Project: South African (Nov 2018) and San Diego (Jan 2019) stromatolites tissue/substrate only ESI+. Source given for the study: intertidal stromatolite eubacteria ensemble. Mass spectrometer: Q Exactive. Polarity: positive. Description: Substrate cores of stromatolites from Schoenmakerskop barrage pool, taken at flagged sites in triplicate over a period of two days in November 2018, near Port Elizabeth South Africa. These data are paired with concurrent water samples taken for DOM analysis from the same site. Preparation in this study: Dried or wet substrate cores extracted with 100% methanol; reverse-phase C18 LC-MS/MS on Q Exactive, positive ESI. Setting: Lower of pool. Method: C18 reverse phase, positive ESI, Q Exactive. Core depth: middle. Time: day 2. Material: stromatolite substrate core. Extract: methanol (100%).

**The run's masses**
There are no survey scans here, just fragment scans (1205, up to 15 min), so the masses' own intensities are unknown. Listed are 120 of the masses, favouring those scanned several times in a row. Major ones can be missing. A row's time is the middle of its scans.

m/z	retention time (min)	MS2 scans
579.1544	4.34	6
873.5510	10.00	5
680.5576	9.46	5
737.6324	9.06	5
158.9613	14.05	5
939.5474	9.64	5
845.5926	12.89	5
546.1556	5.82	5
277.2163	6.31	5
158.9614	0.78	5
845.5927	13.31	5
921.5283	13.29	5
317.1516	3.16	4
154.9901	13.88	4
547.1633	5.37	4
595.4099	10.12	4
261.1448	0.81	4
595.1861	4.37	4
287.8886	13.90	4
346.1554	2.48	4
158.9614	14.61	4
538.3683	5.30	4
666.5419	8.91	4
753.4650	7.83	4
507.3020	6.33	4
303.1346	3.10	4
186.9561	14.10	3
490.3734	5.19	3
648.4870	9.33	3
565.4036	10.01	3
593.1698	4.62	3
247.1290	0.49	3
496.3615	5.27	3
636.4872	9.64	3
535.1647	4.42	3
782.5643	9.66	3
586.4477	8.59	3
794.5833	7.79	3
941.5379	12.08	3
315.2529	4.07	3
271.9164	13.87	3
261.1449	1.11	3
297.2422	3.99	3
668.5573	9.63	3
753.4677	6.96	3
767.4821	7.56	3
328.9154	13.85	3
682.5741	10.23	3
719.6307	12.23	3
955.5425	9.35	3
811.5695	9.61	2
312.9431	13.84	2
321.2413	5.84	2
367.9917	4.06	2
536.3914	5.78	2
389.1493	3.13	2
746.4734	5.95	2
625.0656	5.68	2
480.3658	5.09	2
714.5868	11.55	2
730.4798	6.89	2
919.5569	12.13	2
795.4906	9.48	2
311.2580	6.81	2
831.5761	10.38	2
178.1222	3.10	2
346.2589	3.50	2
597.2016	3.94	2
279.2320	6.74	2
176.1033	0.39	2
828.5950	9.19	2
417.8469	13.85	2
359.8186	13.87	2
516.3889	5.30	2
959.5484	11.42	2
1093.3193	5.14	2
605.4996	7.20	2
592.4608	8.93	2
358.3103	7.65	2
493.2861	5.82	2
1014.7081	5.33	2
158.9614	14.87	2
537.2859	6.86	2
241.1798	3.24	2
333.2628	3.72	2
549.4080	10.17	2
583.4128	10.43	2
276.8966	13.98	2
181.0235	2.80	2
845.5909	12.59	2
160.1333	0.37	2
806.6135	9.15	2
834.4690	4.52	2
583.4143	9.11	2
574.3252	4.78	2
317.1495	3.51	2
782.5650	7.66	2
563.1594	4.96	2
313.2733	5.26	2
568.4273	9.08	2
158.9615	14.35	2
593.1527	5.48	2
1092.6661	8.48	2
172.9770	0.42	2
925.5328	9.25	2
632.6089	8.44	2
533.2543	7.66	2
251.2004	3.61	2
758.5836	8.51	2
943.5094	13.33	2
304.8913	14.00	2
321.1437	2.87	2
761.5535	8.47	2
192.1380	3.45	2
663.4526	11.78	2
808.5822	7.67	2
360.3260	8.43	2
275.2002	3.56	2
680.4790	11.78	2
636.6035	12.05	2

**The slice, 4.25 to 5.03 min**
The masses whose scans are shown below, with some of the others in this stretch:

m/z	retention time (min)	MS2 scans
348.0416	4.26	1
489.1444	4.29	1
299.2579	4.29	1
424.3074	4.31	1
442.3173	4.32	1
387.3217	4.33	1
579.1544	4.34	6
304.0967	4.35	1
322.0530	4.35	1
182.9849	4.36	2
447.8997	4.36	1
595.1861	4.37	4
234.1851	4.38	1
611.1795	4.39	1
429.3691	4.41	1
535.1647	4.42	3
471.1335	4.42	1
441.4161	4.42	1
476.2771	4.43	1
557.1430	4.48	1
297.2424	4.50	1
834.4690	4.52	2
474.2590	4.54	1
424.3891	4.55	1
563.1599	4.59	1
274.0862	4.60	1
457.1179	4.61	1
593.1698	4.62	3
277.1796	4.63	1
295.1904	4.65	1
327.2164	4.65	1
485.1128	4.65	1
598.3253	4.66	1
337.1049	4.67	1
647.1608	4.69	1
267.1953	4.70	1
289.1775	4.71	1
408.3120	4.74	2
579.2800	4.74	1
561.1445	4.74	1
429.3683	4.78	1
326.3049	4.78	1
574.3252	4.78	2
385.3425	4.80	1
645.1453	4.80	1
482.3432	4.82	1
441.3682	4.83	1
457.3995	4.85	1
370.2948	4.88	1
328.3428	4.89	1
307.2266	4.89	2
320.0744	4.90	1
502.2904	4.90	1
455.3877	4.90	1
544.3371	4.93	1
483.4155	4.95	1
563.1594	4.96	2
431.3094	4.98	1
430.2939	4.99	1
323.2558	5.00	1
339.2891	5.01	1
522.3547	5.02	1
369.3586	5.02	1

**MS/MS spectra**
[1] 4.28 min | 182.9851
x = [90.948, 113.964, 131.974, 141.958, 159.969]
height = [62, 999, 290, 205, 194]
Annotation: Likely inorganic or metal-containing ion.

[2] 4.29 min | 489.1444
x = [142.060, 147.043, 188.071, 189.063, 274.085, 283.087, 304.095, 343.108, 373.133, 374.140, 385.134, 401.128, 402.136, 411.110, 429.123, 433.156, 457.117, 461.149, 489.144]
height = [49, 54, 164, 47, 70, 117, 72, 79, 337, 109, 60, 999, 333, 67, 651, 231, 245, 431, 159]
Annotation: Best ion formula, uncertain: C30H21N2O5+.

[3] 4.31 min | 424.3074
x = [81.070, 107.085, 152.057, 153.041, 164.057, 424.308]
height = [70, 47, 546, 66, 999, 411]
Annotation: Best ion formula, uncertain: C25H38N5O+.
Structure candidates for C25H37N5O [M+H]+, most likely first: 0.17 C=C1CCCC2C1(C)CCC(C)C2(C)CCC1(C)CCn2cnc3ncnc(c32)N1O; 0.06 C=C1CCC2C(C)(C)CCCC2(C)C1CCC(C)=CCn1c(=O)[nH]c2ncnc(N)c21 (in silico); 0.77 not listed

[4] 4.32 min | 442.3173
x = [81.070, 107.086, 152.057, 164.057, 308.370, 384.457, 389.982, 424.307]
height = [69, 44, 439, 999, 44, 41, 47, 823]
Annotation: C25H40N5O2+; most likely C25H39N5O2 as [M+H]+. No structure assigned.

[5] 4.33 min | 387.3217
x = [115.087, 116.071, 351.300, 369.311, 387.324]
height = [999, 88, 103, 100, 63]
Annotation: Tentatively 3-hydroxyhexadecanoyl ornithine, CCCCCCCCCCCCCC(O)CC(=O)NC(CCCN)C(=O)O or a related isomer (C21H42N2O4, [M+H]+). Likely class: Carboxylic acids and derivatives.

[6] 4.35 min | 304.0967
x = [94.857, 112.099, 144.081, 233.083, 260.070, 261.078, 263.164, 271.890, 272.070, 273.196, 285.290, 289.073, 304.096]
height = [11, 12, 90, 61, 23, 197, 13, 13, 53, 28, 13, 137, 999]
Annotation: Composition C19H14NO3+; not identified further.

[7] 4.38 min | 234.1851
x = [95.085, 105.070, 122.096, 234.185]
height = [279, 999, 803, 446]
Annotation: C15H24NO+; most likely C15H23NO as [M+H]+. No structure assigned. Likely class: Fatty Acyls.

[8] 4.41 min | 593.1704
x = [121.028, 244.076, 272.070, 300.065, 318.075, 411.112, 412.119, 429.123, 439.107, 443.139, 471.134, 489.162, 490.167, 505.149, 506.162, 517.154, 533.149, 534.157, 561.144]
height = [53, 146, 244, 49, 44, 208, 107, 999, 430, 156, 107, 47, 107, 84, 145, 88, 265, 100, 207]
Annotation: Precursor loses CH4O to 561.144, C2H4O2 to 533.149.

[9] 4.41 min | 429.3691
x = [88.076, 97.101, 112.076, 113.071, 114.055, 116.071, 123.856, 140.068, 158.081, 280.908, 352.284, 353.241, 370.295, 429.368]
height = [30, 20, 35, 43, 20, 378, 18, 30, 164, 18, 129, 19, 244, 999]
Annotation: Best ion formula, uncertain: C24H49N2O4+. Likely class: Carboxylic acids and derivatives.

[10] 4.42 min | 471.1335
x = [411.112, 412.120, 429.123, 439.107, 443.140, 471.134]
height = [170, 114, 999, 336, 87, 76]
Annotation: Tentative formulas, best first: C17H27O15+, score 0.76; C30H19N2O4+, score 0.18. The first would be C17H26O15 as [M+H]+. Precursor loses CH4O to 439.107, C2H2O to 429.123, C2H4O2 to 411.112.

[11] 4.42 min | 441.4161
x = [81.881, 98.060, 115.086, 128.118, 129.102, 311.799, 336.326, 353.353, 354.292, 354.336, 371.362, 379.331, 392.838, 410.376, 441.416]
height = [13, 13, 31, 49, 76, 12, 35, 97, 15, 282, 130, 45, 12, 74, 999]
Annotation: Best ion formula, uncertain: C25H53N4O2+. Another ion of the same compound would help confirm this.

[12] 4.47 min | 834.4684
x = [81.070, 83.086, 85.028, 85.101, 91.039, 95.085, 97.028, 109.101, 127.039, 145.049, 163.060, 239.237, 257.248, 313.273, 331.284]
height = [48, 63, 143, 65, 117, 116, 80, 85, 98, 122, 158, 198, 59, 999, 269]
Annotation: C37H72NO19+; most likely C37H68O19 as [M+NH4]+. No structure assigned.

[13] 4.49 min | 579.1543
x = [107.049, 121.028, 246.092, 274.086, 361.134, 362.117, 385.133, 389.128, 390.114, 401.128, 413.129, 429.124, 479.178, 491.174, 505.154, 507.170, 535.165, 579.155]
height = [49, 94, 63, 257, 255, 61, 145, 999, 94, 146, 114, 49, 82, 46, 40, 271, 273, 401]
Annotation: Best ion formula, uncertain: C36H23N2O6+.

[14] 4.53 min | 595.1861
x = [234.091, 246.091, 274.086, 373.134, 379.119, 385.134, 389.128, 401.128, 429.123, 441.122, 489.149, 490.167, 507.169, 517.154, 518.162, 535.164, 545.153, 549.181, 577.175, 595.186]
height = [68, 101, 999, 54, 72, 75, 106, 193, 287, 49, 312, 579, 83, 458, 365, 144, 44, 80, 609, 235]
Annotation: C37H27N2O6+; most likely C37H26N2O6 as [M+H]+. No structure assigned. Likely class: Indoles and derivatives.

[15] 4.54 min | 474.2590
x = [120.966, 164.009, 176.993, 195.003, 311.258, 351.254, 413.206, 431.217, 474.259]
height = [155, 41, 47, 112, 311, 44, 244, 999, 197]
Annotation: A weak lead: LPE 16:1, C21H42NO7P, [M+Na]+.

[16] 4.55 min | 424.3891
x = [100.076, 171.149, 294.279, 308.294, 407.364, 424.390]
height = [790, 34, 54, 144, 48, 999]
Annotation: C25H50N3O2+; most likely C25H49N3O2 as [M+H]+. No structure assigned.
Structure candidates for C25H49N3O2 [M+H]+, most likely first: 0.15 CCCCCCC=CCCCCCCCC(=O)NCCCCNCCCNC(C)=O (in silico); 0.85 not listed

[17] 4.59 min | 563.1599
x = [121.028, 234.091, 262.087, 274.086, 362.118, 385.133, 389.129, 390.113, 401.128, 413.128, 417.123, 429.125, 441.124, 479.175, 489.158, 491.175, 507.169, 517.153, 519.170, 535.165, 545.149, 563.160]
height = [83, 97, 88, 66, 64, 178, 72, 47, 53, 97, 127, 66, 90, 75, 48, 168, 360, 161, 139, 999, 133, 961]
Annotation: Best ion formula, uncertain: C36H23N2O5+.

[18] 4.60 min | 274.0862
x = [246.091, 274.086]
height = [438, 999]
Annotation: Best ion formula, uncertain: C18H12NO2+.

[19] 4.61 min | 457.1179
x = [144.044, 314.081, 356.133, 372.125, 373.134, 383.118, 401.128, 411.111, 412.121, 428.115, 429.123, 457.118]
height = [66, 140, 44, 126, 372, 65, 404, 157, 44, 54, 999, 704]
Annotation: C29H17N2O4+; most likely C29H16N2O4 as [M+H]+. No structure assigned.

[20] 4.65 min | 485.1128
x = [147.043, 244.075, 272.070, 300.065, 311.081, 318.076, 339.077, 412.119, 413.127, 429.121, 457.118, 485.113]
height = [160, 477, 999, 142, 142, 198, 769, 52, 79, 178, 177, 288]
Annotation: Tentative formulas, best first: C30H17N2O5+, score 0.34. Precursor loses CO to 457.118.

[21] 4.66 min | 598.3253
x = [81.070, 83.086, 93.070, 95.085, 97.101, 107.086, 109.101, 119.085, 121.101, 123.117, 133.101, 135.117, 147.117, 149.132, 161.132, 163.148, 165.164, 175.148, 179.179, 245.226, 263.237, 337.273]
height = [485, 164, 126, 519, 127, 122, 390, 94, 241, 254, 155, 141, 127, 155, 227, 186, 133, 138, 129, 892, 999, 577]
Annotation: A weak lead: SQMG 18:2, C27H48O11S, [M+NH4]+.

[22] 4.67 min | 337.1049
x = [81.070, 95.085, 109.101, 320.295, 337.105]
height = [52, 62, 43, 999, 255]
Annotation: Best ion formula, uncertain: C18H18NaO5+. This spectrum alone may not be enough to confirm it. Much of the strong signal is not assigned to this ion.

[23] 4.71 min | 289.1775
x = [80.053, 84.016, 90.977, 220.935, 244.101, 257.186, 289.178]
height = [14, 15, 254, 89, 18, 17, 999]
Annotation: Composition C16H26NaO3+; not identified further. Another ion of the same compound would help confirm this.

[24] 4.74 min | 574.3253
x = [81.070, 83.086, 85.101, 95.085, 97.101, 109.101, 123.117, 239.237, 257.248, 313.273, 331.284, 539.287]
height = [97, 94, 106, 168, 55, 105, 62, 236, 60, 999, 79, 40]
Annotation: A weak lead: SQMG 16:0, C25H48O11S, [M+NH4]+.

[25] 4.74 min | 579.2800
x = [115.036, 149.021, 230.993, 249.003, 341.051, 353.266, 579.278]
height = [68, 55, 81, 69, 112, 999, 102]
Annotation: Appears at about the same time as scan 24, and together they fit one molecule, C25H48O11S, as [M+NH4]+ there and [M+Na]+ here. Likely the lipid SQMG 16:0 (C25H48O11S, [M+Na]+).

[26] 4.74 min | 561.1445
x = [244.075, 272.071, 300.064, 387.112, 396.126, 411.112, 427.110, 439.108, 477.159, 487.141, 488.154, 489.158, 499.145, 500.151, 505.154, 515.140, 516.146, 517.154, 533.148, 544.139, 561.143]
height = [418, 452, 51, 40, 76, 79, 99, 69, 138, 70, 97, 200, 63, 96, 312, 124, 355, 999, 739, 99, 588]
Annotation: Tentative formulas, best first: C36H21N2O5+, score 0.28. Precursor loses CO to 533.148, CO2 to 517.154, CH2O2 to 515.140.

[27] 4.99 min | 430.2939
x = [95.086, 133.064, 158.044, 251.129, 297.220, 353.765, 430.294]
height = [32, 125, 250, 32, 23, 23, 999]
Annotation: C25H37N5Na+; most likely C25H37N5 as [M+Na]+. No structure assigned. Another ion of the same compound would help confirm this.

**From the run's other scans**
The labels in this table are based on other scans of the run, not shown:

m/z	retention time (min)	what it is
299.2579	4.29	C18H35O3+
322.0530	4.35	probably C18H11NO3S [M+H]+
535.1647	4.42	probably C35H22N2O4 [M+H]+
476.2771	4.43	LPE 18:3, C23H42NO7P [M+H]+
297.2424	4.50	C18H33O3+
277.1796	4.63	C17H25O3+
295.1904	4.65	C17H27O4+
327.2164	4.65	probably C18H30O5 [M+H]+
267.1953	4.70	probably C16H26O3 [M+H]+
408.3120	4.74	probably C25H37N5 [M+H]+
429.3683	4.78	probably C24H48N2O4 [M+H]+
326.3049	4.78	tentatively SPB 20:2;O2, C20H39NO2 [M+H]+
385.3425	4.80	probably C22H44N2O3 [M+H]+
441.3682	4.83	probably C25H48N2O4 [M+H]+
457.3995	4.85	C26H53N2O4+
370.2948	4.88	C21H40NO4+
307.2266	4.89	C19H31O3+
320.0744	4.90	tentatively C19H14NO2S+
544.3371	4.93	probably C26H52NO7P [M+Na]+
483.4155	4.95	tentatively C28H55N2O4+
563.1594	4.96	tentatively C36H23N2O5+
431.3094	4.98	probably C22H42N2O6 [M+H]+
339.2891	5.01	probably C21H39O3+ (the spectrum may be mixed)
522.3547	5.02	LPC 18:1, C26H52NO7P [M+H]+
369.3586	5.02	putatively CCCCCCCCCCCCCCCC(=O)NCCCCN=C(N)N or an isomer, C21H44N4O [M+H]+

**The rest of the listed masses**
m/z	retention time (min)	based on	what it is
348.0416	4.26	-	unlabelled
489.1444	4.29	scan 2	tentatively C30H21N2O5+
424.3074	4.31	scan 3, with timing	probably [M+H-H2O]+ of the molecule that gives 442.3173 (C25H39N5O2)
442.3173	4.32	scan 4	probably C25H39N5O2 [M+H]+
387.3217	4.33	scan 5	tentatively 3-hydroxyhexadecanoyl ornithine or an isomer, C21H42N2O4 [M+H]+
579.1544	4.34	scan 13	tentatively C36H23N2O6+
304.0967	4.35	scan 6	C19H14NO3+
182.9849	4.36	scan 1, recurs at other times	probably an inorganic or metal-containing ion (perhaps background, or a peak's tail)
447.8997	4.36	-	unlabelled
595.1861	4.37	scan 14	probably C37H26N2O6 [M+H]+
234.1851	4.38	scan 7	probably C15H23NO [M+H]+
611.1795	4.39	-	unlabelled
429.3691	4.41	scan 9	tentatively C24H49N2O4+
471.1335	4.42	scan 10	unlabelled
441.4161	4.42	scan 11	tentatively C25H53N4O2+
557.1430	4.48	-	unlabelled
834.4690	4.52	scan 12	probably C37H68O19 [M+NH4]+
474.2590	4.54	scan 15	tentatively LPE 16:1, C21H42NO7P [M+Na]+
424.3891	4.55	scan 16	probably C25H49N3O2 [M+H]+
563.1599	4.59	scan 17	tentatively C36H23N2O5+
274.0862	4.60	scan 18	tentatively C18H12NO2+
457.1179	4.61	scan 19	probably C29H16N2O4 [M+H]+
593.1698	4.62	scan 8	unlabelled
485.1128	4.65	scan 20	unlabelled
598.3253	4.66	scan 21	tentatively SQMG 18:2, C27H48O11S [M+NH4]+
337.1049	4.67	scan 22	tentatively C18H18NaO5+ (the spectrum may be mixed)
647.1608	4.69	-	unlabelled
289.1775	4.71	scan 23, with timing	probably [M+Na]+ of the molecule that gives 267.1953 (C16H26O3)
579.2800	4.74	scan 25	likely SQMG 16:0, C25H48O11S [M+Na]+
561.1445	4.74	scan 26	unlabelled
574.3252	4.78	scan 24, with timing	probably [M+NH4]+ of the molecule that gives 579.2800 (likely SQMG 16:0)
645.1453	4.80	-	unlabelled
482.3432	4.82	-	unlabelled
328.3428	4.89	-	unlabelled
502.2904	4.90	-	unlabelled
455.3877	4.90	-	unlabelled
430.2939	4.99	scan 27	probably C25H37N5 [M+Na]+
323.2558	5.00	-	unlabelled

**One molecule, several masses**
- At 4.32 min, 2 masses probably come from one molecule, C25H39N5O2: 442.3173 [M+H]+ and 424.3074 [M+H-H2O]+.
- At 4.70 min, 2 masses probably come from one molecule, C16H26O3: 267.1953 [M+H]+ and 289.1775 [M+Na]+.
- At 4.74 min, 2 masses probably come from one molecule, likely SQMG 16:0 (C25H48O11S): 579.2800 [M+Na]+ and 574.3252 [M+NH4]+.